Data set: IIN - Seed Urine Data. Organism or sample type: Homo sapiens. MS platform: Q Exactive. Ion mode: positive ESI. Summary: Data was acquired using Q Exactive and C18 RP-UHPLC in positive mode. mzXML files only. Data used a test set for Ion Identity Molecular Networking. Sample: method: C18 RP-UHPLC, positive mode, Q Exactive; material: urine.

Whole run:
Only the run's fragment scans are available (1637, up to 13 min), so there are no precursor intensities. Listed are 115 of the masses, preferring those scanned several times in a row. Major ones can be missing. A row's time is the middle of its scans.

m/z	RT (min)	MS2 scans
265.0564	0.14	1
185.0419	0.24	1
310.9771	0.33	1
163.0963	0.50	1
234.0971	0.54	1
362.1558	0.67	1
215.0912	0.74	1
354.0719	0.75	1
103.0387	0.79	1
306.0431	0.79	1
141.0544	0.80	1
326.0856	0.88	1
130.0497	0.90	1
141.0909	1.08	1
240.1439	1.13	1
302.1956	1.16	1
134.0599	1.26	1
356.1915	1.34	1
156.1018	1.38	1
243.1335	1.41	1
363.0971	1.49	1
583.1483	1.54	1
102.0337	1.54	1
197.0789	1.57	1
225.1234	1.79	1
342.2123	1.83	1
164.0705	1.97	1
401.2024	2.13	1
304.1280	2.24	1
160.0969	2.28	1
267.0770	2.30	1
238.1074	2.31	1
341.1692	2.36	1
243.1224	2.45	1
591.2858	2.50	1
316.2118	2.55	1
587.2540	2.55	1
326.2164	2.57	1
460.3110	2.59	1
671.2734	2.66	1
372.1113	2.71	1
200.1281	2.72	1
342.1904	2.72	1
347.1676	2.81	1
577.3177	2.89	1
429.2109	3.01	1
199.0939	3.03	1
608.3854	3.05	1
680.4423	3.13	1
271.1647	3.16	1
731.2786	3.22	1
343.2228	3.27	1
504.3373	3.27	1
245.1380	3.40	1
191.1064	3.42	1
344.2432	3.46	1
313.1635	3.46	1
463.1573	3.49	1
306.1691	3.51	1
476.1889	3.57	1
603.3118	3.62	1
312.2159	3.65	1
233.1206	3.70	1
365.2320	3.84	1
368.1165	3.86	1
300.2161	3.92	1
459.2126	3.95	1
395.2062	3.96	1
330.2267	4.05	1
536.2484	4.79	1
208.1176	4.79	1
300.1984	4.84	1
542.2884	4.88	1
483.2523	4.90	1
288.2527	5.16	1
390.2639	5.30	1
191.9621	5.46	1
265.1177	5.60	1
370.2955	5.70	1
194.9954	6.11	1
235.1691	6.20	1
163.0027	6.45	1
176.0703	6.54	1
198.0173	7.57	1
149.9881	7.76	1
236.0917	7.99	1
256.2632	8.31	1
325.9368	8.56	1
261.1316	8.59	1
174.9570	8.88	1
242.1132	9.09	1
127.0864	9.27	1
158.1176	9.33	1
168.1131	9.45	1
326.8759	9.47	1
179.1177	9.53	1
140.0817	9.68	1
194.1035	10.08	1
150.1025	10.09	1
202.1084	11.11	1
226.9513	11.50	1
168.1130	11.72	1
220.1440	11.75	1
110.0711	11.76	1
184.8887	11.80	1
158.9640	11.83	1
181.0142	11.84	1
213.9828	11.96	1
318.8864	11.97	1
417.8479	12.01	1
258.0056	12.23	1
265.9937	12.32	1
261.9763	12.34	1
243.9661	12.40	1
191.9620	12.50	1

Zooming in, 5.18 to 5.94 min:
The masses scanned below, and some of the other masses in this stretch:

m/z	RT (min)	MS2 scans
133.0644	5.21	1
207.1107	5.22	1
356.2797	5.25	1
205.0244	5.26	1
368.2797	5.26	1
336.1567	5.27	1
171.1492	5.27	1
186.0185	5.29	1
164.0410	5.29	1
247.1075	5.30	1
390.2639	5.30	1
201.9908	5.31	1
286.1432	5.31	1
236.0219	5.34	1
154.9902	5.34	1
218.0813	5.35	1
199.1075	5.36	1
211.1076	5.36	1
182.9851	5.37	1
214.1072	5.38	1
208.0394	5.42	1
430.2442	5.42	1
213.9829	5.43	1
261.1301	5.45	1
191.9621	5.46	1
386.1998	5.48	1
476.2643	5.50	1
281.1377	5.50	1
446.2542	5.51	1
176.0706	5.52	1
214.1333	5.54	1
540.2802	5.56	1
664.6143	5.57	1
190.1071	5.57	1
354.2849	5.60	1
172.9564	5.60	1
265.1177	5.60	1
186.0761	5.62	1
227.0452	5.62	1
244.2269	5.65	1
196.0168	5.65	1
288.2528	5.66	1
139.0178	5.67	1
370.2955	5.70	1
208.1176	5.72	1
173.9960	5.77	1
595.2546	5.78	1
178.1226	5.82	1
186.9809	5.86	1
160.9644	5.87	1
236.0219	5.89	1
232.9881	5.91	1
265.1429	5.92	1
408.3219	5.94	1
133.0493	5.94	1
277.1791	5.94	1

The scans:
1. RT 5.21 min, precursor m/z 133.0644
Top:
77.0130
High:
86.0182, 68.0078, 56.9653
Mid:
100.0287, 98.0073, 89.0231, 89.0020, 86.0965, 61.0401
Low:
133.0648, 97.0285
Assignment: Fragments with one fitting formula: 86.0965 C5H12N+.

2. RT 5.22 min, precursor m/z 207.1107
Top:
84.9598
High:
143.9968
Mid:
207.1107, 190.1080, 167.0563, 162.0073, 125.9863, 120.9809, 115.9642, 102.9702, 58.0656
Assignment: Ion formula probably C9H16N2NaO2+. Another ion of the same compound would help confirm this. Much of the strong signal is not assigned to this ion.

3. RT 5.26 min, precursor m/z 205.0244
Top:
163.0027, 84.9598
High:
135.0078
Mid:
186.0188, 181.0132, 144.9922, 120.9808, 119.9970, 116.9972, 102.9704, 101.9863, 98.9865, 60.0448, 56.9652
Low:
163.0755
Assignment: Likely calcium adduct ion: CaC3H9N4O4+. Estimated probability 0.82.

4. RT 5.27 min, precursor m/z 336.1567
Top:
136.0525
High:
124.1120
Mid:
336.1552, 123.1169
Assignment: Ion formula probably C15H27ClNO5+. Estimated probability 0.50.
Structure candidates for C15H26ClNO5 [M+H]+, most likely first:
  CC1(C)CC(OC(=O)CCC(=O)O)CC(C)(C)N1OCCCl (in silico): 0.15
  other: 0.85
Peaks:
  123.1169 C9H15+
  124.1120 C8H14N+
  136.0525 C5H11ClNO+
  336.1552 C15H27ClNO5+ (precursor)

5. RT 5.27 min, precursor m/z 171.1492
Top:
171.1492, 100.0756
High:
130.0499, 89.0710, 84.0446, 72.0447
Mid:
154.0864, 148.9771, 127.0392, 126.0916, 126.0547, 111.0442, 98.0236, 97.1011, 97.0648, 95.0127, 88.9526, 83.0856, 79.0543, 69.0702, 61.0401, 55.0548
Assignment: Tentatively 3-Cyclohexyl-1,1-dimethylurea, CN(C)C(=O)NC1CCCCC1 or a related isomer (C9H18N2O, [M+H]+). Estimated probability 0.54.
Structure candidates for C9H18N2O [M+H]+, most likely first:
  3-Cyclohexyl-1,1-dimethylurea, CN(C)C(=O)NC1CCCCC1: 0.42
  other: 0.58
Peaks:
  55.0548 C4H7+
  69.0702 C5H9+
  72.0447 C3H6NO+
  79.0543 C6H7+
  83.0856 C6H11+
  84.0446 C4H6NO+
  89.0710 C3H9N2O+
  97.0648 C6H9O+
  97.1011 C7H13+
  100.0756 C5H10NO+
  126.0916 C7H12NO+
  171.1492 C9H19N2O+ (precursor)

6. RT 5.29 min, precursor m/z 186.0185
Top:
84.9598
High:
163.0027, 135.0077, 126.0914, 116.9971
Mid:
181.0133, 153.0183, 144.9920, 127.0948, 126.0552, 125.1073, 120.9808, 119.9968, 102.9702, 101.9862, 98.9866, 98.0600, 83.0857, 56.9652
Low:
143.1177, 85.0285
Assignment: Reads as inorganic or metal-containing ion. A better scan would help confirm this. Estimated probability 0.78.

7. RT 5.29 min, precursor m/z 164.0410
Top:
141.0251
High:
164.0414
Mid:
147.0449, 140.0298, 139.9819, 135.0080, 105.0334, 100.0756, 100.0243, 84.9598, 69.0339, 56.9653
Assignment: Unassigned.

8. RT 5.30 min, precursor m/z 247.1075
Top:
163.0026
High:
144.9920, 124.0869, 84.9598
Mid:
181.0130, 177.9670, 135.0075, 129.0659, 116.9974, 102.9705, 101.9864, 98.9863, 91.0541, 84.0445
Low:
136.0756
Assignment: Ion formula C13H15N2O3+; adduct and structure open. Much of the strong signal is not assigned to this ion.

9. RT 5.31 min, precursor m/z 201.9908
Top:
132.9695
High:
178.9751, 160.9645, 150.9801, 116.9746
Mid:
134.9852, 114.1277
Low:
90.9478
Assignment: Reads as inorganic or metal-containing ion. Estimated probability 0.80.

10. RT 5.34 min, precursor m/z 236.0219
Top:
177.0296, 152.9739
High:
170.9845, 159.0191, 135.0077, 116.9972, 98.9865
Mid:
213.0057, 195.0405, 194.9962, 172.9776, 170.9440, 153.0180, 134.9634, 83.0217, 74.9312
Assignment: Likely calcium adduct ion: CaC7H8N4O3+. Estimated probability 0.57.

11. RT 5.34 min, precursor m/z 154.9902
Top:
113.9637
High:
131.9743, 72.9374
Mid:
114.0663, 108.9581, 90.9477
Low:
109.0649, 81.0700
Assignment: Reads as inorganic or metal-containing ion. Estimated probability 0.80.

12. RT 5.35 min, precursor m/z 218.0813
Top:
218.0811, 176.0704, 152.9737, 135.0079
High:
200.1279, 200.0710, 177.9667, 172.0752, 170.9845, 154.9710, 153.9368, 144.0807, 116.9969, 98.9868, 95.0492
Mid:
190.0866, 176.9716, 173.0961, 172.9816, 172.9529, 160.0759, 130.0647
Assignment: Ion formula probably C12H12NO3+. The call may need more than this one scan.

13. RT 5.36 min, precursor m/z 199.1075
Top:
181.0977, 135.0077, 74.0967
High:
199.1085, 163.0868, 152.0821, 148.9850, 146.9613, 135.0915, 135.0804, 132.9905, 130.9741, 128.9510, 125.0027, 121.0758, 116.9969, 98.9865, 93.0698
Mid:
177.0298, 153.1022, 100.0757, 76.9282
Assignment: Ion formula probably C9H15N2O3+. A better scan would help confirm this. Much of the strong signal is not assigned to this ion.

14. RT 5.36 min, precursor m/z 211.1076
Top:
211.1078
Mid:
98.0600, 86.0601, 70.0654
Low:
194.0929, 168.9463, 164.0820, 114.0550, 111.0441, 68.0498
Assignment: Tentatively Cyclic-Pro-hyp, O=C1C2CC(O)CN2C(=O)C2CCCN12 or a related isomer (C10H14N2O3, [M+H]+). Estimated probability 0.61.
Peaks:
  68.0498 C4H6N+
  70.0654 C4H8N+
  86.0601 C4H8NO+
  98.0600 C5H8NO+
  111.0441 C6H7O2+
  114.0550 C5H8NO2+
  211.1078 C10H15N2O3+ (precursor)

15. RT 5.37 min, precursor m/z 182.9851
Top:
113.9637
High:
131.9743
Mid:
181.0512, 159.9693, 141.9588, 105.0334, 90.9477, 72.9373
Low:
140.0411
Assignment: Reads as inorganic or metal-containing ion. Estimated probability 0.80.

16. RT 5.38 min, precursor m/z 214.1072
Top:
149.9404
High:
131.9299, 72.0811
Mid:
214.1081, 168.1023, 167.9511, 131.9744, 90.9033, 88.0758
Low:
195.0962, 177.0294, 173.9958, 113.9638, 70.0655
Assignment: Ion formula probably C10H16NO4+. A better scan would help confirm this. Much of the strong signal is not assigned to this ion.

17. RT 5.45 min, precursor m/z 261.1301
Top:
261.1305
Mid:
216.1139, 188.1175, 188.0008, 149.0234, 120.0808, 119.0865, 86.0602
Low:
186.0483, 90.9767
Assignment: Unknown.

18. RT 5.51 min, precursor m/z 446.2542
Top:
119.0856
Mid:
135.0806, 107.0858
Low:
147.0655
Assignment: C25H36NO6+; most likely C25H32O6 as [M+NH4]+. No structure assigned. Estimated probability 0.89.
Structure candidates for C25H32O6 [M+NH4]+, most likely first:
  Cc1ccc(C2OC(C(O)CO)C3OC(c4ccc(C)c(C)c4)OC(C)C3O2)cc1C: 0.13
  Cc1ccc(C2OC3COC(c4ccc(C(C)C)cc4)OC3C(C(O)CO)O2)cc1C: 0.09
  Cc1ccc(C2OCC3OC(c4ccc(C(C)C)cc4)OC(C(O)CO)C3O2)cc1C: 0.05
  other: 0.73
Peaks:
  107.0858 C8H11+
  119.0856 C9H11+
  135.0806 C9H11O+
  147.0655 C6H11O4+

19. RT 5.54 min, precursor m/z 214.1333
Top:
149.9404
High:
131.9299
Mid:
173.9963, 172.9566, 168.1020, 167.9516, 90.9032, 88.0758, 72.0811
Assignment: Fragments with one fitting formula: 72.0811 C4H10N+.

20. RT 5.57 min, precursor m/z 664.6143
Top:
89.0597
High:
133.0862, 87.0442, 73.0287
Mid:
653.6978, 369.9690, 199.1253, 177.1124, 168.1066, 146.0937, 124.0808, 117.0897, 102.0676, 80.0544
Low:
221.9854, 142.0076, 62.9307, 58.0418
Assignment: Fragments with one fitting formula: 133.0862 C6H13O3+, 89.0597 C4H9O2+, 87.0442 C4H7O2+, 73.0287 C3H5O2+.

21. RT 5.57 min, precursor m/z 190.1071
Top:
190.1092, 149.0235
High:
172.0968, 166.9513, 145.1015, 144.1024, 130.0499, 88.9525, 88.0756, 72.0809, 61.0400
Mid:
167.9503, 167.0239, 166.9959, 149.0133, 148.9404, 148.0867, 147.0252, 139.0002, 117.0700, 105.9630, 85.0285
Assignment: Mass differences fit H2O to 172.0968, CH2O2 to 144.1024. Fragments with one fitting formula: 172.0968 C8H14NO3+, 148.0867 C8H10N3+, 144.1024 C7H14NO2+, 130.0499 C5H8NO3+, 88.0756 C4H10NO+, 85.0285 C4H5O2+, 72.0809 C4H10N+.

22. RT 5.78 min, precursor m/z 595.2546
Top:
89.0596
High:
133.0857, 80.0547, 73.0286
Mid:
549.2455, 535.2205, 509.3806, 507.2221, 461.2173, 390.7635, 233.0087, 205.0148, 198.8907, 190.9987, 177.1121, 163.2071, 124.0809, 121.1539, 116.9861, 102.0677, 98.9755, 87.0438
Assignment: Fragments with one fitting formula: 89.0596 C4H9O2+, 87.0438 C4H7O2+, 73.0286 C3H5O2+.

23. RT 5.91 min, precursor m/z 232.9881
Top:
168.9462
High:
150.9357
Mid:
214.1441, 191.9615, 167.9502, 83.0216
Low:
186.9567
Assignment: Reads as inorganic or metal-containing ion. Estimated probability 0.80.

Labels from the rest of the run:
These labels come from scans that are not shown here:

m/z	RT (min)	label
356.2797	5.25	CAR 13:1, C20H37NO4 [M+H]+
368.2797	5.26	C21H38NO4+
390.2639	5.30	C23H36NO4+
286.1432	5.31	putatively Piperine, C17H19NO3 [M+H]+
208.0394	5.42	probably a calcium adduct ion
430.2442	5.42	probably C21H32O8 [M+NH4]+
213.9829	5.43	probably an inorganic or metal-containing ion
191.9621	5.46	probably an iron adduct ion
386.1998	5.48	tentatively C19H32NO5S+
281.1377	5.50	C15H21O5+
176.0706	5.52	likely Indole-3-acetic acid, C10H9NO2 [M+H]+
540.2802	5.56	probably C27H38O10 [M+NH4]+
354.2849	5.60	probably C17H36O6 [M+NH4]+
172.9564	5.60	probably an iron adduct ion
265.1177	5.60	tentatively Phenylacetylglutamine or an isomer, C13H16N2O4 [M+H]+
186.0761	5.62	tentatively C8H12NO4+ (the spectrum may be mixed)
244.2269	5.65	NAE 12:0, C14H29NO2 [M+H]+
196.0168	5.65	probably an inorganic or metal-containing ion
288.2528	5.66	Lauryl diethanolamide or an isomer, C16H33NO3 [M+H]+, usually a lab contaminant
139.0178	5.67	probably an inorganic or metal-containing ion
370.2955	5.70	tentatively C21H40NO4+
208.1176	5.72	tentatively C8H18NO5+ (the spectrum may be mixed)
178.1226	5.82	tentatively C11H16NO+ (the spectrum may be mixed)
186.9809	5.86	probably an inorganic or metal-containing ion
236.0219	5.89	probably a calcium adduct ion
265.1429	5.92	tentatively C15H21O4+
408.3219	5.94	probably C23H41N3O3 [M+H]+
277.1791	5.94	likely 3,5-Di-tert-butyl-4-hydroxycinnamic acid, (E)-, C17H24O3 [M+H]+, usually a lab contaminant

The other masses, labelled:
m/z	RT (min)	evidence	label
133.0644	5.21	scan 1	unassigned
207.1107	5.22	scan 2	tentatively C9H16N2NaO2+ (the spectrum may be mixed)
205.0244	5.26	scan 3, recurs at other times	probably a calcium adduct ion (perhaps background, or a peak's tail)
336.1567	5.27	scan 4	tentatively C15H27ClNO5+
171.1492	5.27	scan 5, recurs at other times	tentatively 3-Cyclohexyl-1,1-dimethylurea or an isomer, C9H18N2O [M+H]+ (perhaps background, or a peak's tail)
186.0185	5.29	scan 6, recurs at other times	probably an inorganic or metal-containing ion (perhaps background, or a peak's tail)
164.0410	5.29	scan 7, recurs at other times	unassigned (perhaps background, or a peak's tail)
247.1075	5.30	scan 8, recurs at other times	probably C13H15N2O3+ (the spectrum may be mixed) (perhaps background, or a peak's tail)
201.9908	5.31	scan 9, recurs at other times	probably an inorganic or metal-containing ion (perhaps background, or a peak's tail)
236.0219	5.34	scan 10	probably a calcium adduct ion
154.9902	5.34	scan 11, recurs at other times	probably an inorganic or metal-containing ion (perhaps background, or a peak's tail)
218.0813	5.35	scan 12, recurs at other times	tentatively C12H12NO3+ (perhaps background, or a peak's tail)
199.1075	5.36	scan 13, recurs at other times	tentatively C9H15N2O3+ (the spectrum may be mixed) (perhaps background, or a peak's tail)
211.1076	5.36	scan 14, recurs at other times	tentatively Cyclic-Pro-hyp or an isomer, C10H14N2O3 [M+H]+ (perhaps background, or a peak's tail)
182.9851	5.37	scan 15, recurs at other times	probably an inorganic or metal-containing ion (perhaps background, or a peak's tail)
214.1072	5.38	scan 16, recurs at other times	tentatively C10H16NO4+ (the spectrum may be mixed) (perhaps background, or a peak's tail)
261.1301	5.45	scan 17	unassigned
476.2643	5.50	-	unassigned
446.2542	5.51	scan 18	probably C25H32O6 [M+NH4]+
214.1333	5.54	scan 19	unassigned
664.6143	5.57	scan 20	unassigned
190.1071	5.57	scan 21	unassigned
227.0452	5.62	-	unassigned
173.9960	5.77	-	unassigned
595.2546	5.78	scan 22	unassigned
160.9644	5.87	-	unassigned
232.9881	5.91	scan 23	probably an inorganic or metal-containing ion
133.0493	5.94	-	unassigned